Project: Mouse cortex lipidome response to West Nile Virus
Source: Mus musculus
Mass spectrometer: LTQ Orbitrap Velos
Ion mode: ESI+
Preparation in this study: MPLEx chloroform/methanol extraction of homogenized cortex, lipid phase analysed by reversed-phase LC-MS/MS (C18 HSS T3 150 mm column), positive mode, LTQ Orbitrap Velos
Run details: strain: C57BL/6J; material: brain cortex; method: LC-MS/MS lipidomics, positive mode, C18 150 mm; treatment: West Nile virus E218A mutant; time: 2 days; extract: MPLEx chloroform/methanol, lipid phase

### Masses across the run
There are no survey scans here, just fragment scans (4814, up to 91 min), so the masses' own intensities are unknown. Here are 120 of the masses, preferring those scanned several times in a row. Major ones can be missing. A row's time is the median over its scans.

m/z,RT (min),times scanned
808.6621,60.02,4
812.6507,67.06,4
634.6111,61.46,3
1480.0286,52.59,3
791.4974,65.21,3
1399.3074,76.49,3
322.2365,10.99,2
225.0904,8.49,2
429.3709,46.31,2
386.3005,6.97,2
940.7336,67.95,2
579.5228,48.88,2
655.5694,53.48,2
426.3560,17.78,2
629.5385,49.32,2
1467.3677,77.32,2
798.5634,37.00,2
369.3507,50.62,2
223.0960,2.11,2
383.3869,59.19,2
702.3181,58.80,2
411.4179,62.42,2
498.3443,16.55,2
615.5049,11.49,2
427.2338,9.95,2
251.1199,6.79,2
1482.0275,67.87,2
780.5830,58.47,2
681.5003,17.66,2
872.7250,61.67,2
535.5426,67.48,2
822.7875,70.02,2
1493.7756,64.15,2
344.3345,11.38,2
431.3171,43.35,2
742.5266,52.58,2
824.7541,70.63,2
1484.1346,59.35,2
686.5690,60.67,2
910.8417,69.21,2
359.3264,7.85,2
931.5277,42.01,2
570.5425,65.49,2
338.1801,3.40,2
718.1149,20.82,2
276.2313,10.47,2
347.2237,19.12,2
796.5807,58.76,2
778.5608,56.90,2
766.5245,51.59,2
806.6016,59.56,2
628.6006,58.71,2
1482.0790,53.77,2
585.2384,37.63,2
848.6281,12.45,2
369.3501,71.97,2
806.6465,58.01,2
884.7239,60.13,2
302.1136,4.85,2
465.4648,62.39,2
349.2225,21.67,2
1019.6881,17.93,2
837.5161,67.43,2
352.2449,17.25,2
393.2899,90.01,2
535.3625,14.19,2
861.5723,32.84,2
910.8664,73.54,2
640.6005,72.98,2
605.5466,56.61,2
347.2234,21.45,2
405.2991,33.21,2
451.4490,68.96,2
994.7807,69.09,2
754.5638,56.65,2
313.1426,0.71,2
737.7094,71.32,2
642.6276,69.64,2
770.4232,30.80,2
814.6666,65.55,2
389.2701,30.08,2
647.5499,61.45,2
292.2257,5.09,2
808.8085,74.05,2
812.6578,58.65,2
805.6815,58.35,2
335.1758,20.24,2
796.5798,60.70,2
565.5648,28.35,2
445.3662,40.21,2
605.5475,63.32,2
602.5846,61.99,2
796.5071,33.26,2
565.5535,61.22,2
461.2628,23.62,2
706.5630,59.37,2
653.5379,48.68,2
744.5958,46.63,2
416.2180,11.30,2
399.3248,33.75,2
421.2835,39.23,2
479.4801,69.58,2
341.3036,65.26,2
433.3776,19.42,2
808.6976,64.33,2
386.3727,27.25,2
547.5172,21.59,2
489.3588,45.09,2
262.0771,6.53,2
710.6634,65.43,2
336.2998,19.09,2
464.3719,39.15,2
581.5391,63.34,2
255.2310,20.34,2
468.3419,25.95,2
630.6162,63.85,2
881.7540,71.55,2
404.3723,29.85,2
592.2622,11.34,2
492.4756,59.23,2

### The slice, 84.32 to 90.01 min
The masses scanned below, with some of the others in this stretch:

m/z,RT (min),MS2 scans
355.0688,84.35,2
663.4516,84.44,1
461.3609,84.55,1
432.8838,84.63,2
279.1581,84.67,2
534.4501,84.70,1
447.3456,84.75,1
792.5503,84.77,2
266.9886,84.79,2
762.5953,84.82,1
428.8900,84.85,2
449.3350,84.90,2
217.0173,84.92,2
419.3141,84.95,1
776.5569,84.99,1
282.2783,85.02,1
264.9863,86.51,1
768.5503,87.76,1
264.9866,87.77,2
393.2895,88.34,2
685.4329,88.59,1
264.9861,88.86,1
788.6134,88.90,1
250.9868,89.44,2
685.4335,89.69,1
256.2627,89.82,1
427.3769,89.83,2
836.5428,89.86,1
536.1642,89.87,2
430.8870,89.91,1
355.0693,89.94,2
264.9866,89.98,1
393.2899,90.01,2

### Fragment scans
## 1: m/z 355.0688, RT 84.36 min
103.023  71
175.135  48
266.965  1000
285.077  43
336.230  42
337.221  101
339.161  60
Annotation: Reads as siloxane background ion. This scan alone may not settle the call.

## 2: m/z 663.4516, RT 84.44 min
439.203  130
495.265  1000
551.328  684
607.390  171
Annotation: [M+H]+ of C42H63O4P, probably Tris(2,4-di-tert-butylphenyl)phosphate, CC(C)(C)c1ccc(OP(=O)(Oc2ccc(C(C)(C)C)cc2C(C)(C)C)Oc2ccc(C(C)(C)C)cc2C(C)(C)C)c(C(C)(C)C)c1. Class: Organic phosphoric acids and derivatives.
Possible structures for C42H63O4P [M+H]+ (probability): Tris(2,4-di-tert-butylphenyl)phosphate, CC(C)(C)c1ccc(OP(=O)(Oc2ccc(C(C)(C)C)cc2C(C)(C)C)Oc2ccc(C(C)(C)C)cc2C(C)(C)C)c(C(C)(C)C)c1 (0.80); tris(3,5-ditert-butylphenyl) phosphate, CC(C)(C)c1cc(OP(=O)(Oc2cc(C(C)(C)C)cc(C(C)(C)C)c2)Oc2cc(C(C)(C)C)cc(C(C)(C)C)c2)cc(C(C)(C)C)c1 (0.04); none of these (0.16)
Fragment ions: 439.203 = C26H32O4P+; 495.265 = C30H40O4P+; 551.328 = C34H48O4P+; 607.390 = C38H56O4P+

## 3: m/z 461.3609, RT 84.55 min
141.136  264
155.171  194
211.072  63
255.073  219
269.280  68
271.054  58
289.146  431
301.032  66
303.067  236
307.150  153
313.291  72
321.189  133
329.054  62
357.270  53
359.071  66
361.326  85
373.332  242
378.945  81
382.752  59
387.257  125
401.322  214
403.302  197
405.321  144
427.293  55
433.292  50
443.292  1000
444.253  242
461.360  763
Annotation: Tentative composition C29H49O4+. This scan alone may not settle the call. Some main peaks are unassigned, so the spectrum may be mixed.

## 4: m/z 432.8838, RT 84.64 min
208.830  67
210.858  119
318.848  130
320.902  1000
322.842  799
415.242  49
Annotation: Reads as inorganic or metal-containing ion. This scan alone may not settle the call.

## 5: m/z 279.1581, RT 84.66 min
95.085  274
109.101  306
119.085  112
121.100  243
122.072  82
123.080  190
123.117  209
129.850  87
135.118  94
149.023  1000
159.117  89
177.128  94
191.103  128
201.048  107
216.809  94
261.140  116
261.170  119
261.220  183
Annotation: Likely formula C16H22O4 ([M+H]+, ion C16H23O4+). Class: Benzene and substituted derivatives.
Possible structures for C16H22O4 [M+H]+ (probability): Dibutyl phthalate, CCCCOC(=O)c1ccccc1C(=O)OCCCC (0.09); Octyl hydrogen phthalate, CCCCCCCCOC(=O)c1ccccc1C(=O)O (0.03); none of these (0.88)
Fragment ions: 95.085 = C7H11+; 109.101 = C8H13+; 119.085 = C9H11+; 121.100 = C9H13+; 123.080 = C8H11O+; 123.117 = C9H15+; 149.023 = C8H5O3+; 159.117 = C12H15+; 177.128 = C12H17O+

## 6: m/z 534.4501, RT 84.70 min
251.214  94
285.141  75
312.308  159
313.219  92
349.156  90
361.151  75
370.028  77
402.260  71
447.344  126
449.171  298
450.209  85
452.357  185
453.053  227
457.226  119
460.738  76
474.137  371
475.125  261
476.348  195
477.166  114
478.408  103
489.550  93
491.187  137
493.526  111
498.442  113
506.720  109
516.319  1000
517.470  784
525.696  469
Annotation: Tentative composition C33H60NO4+. This scan alone may not settle the call. Some main peaks are unassigned, so the spectrum may be mixed.

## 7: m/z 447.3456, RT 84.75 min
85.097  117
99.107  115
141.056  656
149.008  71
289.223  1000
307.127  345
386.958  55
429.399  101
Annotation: Tentative composition C28H47O4+. Some main peaks are unassigned, so the spectrum may be mixed.

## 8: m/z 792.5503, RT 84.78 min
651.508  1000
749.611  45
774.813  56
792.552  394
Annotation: Tentative composition C45H79NO8P+.
Fragment ions: 651.508 = C39H72O5P+; 792.552 = precursor

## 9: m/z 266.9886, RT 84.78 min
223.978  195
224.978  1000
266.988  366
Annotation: Reads as inorganic or metal-containing ion.

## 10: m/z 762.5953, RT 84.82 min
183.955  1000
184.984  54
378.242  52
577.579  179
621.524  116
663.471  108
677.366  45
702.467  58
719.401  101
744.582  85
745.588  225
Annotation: Tentative composition C42H85NO8P+. This scan alone may not settle the call.

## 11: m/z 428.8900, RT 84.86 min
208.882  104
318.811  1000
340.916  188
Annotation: The ion is C9H16Cl6O4P+. This scan alone may not settle the call. Some main peaks are unassigned, so the spectrum may be mixed.

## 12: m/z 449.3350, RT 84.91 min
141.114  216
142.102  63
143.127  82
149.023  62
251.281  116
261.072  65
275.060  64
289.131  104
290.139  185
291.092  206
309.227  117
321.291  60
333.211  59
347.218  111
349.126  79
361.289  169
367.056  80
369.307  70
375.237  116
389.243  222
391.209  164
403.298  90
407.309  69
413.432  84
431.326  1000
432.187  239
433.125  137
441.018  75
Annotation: Tentative composition C26H45N2O4+.

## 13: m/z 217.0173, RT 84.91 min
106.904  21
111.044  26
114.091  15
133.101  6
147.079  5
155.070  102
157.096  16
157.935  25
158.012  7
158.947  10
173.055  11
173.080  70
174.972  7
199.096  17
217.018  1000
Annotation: No annotation.

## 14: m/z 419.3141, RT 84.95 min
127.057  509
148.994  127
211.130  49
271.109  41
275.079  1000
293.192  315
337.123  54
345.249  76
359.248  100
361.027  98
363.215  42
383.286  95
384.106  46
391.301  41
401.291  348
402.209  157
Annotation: Tentative composition C26H43O4+. This scan alone may not settle the call. Some main peaks are unassigned, so the spectrum may be mixed.

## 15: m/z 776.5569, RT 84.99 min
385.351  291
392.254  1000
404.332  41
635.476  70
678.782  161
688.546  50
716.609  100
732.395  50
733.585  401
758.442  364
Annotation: Tentatively the lipid PE 40:5 (C45H80NO8P, [M+H-H2O]+).

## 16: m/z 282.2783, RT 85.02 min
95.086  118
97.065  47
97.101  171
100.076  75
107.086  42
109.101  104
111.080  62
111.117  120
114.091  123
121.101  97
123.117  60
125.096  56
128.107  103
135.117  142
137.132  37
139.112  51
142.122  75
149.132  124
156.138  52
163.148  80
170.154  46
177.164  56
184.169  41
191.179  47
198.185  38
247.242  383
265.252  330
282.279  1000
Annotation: Tentatively the lipid FA 18:1 amide (C18H35NO, [M+H]+).
Fragment ions: 95.086 = C7H11+; 97.065 = C6H9O+; 97.101 = C7H13+; 100.076 = C5H10NO+; 107.086 = C8H11+; 109.101 = C8H13+; 111.080 = C7H11O+; 111.117 = C8H15+; 114.091 = C6H12NO+; 121.101 = C9H13+; 123.117 = C9H15+; 125.096 = C8H13O+; 128.107 = C7H14NO+; 135.117 = C10H15+; 137.132 = C10H17+; 139.112 = C9H15O+; 142.122 = C8H16NO+; 149.132 = C11H17+; 156.138 = C9H18NO+; 170.154 = C10H20NO+; 184.169 = C11H22NO+; 198.185 = C12H24NO+; 247.242 = C18H31+; 265.252 = C18H33O+; 282.279 = precursor

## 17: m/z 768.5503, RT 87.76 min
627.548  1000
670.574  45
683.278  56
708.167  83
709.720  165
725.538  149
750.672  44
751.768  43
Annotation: Tentatively the lipid PA 40:5 (C43H75O8P, [M+NH4]+).
Fragment ions: 627.548 = C38H76O4P+; 725.538 = C41H76NO7P+•

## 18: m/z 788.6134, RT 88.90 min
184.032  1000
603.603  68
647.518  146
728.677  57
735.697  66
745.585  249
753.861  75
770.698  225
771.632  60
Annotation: Likely the lipid PC 36:1 (C44H86NO8P, [M+H]+).

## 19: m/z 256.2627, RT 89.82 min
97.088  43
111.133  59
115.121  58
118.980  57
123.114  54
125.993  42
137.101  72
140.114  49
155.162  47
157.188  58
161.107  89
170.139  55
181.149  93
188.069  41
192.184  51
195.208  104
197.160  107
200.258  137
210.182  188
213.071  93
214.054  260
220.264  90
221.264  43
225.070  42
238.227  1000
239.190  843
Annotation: Tentative composition C16H34NO+. Some main peaks are unassigned, so the spectrum may be mixed.

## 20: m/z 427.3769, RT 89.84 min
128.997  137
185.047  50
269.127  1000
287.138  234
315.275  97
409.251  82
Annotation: The ion is C26H51O4+. This scan alone may not settle the call. Some main peaks are unassigned, so the spectrum may be mixed.

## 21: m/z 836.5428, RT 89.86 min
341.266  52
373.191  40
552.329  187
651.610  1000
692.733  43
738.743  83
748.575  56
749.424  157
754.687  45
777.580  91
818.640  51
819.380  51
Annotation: Tentatively the lipid PS 40:6 (C46H78NO10P, [M+H]+). This scan alone may not settle the call.
Fragment ions: 373.191 = C22H30O3P+; 552.329 = C26H51NO9P+; 651.610 = C45H79O2+

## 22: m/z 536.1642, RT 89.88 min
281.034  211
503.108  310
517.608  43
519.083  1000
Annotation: Reads as siloxane background ion. This scan alone may not settle the call.

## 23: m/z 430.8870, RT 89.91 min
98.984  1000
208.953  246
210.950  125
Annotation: Reads as inorganic or metal-containing ion.

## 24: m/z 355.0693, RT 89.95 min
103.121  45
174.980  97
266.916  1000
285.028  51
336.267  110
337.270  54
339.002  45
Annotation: Reads as siloxane background ion. This scan alone may not settle the call.

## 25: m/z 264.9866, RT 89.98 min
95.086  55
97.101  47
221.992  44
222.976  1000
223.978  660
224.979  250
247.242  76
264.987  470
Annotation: Precursor loses C2H2O to 222.976.

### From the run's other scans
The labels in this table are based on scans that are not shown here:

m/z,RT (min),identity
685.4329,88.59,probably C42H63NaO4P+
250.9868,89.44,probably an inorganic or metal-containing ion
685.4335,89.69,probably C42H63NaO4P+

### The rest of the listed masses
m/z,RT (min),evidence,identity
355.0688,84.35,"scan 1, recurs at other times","probably a siloxane background ion (perhaps background, or a peak's tail)"
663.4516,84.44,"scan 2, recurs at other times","likely Tris(2,4-di-tert-butylphenyl)phosphate, C42H63O4P [M+H]+, usually a lab contaminant (perhaps background, or a peak's tail)"
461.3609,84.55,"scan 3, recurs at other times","tentatively C29H49O4+ (the spectrum may be mixed) (perhaps background, or a peak's tail)"
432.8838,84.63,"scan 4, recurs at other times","probably an inorganic or metal-containing ion (perhaps background, or a peak's tail)"
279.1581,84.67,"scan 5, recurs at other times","probably C16H22O4 [M+H]+ (perhaps background, or a peak's tail)"
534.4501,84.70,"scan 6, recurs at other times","tentatively C33H60NO4+ (the spectrum may be mixed) (perhaps background, or a peak's tail)"
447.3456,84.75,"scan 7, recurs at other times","tentatively C28H47O4+ (the spectrum may be mixed) (perhaps background, or a peak's tail)"
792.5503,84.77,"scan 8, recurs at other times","tentatively C45H79NO8P+ (perhaps background, or a peak's tail)"
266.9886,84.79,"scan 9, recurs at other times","probably an inorganic or metal-containing ion (perhaps background, or a peak's tail)"
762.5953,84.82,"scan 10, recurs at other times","tentatively C42H85NO8P+ (perhaps background, or a peak's tail)"
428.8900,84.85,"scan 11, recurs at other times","probably C9H16Cl6O4P+ (the spectrum may be mixed) (perhaps background, or a peak's tail)"
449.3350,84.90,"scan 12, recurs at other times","tentatively C26H45N2O4+ (perhaps background, or a peak's tail)"
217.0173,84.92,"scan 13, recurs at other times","unassigned (perhaps background, or a peak's tail)"
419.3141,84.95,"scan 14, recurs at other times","tentatively C26H43O4+ (the spectrum may be mixed) (perhaps background, or a peak's tail)"
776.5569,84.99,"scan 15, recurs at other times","tentatively PE 40:5, C45H80NO8P [M+H-H2O]+ (perhaps background, or a peak's tail)"
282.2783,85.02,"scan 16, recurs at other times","tentatively FA 18:1 amide, C18H35NO [M+H]+, usually a lab contaminant (perhaps background, or a peak's tail)"
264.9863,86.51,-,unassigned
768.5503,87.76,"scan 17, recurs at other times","tentatively PA 40:5, C43H75O8P [M+NH4]+ (perhaps background, or a peak's tail)"
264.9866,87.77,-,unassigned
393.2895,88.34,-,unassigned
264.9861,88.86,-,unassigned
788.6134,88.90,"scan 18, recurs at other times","likely PC 36:1, C44H86NO8P [M+H]+ (perhaps background, or a peak's tail)"
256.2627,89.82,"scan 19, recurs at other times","tentatively C16H34NO+ (the spectrum may be mixed) (perhaps background, or a peak's tail)"
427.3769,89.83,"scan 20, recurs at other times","probably C26H51O4+ (the spectrum may be mixed) (perhaps background, or a peak's tail)"
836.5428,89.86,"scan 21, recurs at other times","tentatively PS 40:6, C46H78NO10P [M+H]+ (perhaps background, or a peak's tail)"
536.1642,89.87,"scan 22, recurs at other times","probably a siloxane background ion (perhaps background, or a peak's tail)"
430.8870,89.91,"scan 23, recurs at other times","probably an inorganic or metal-containing ion (perhaps background, or a peak's tail)"
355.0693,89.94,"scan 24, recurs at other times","probably a siloxane background ion (perhaps background, or a peak's tail)"
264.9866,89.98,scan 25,unassigned
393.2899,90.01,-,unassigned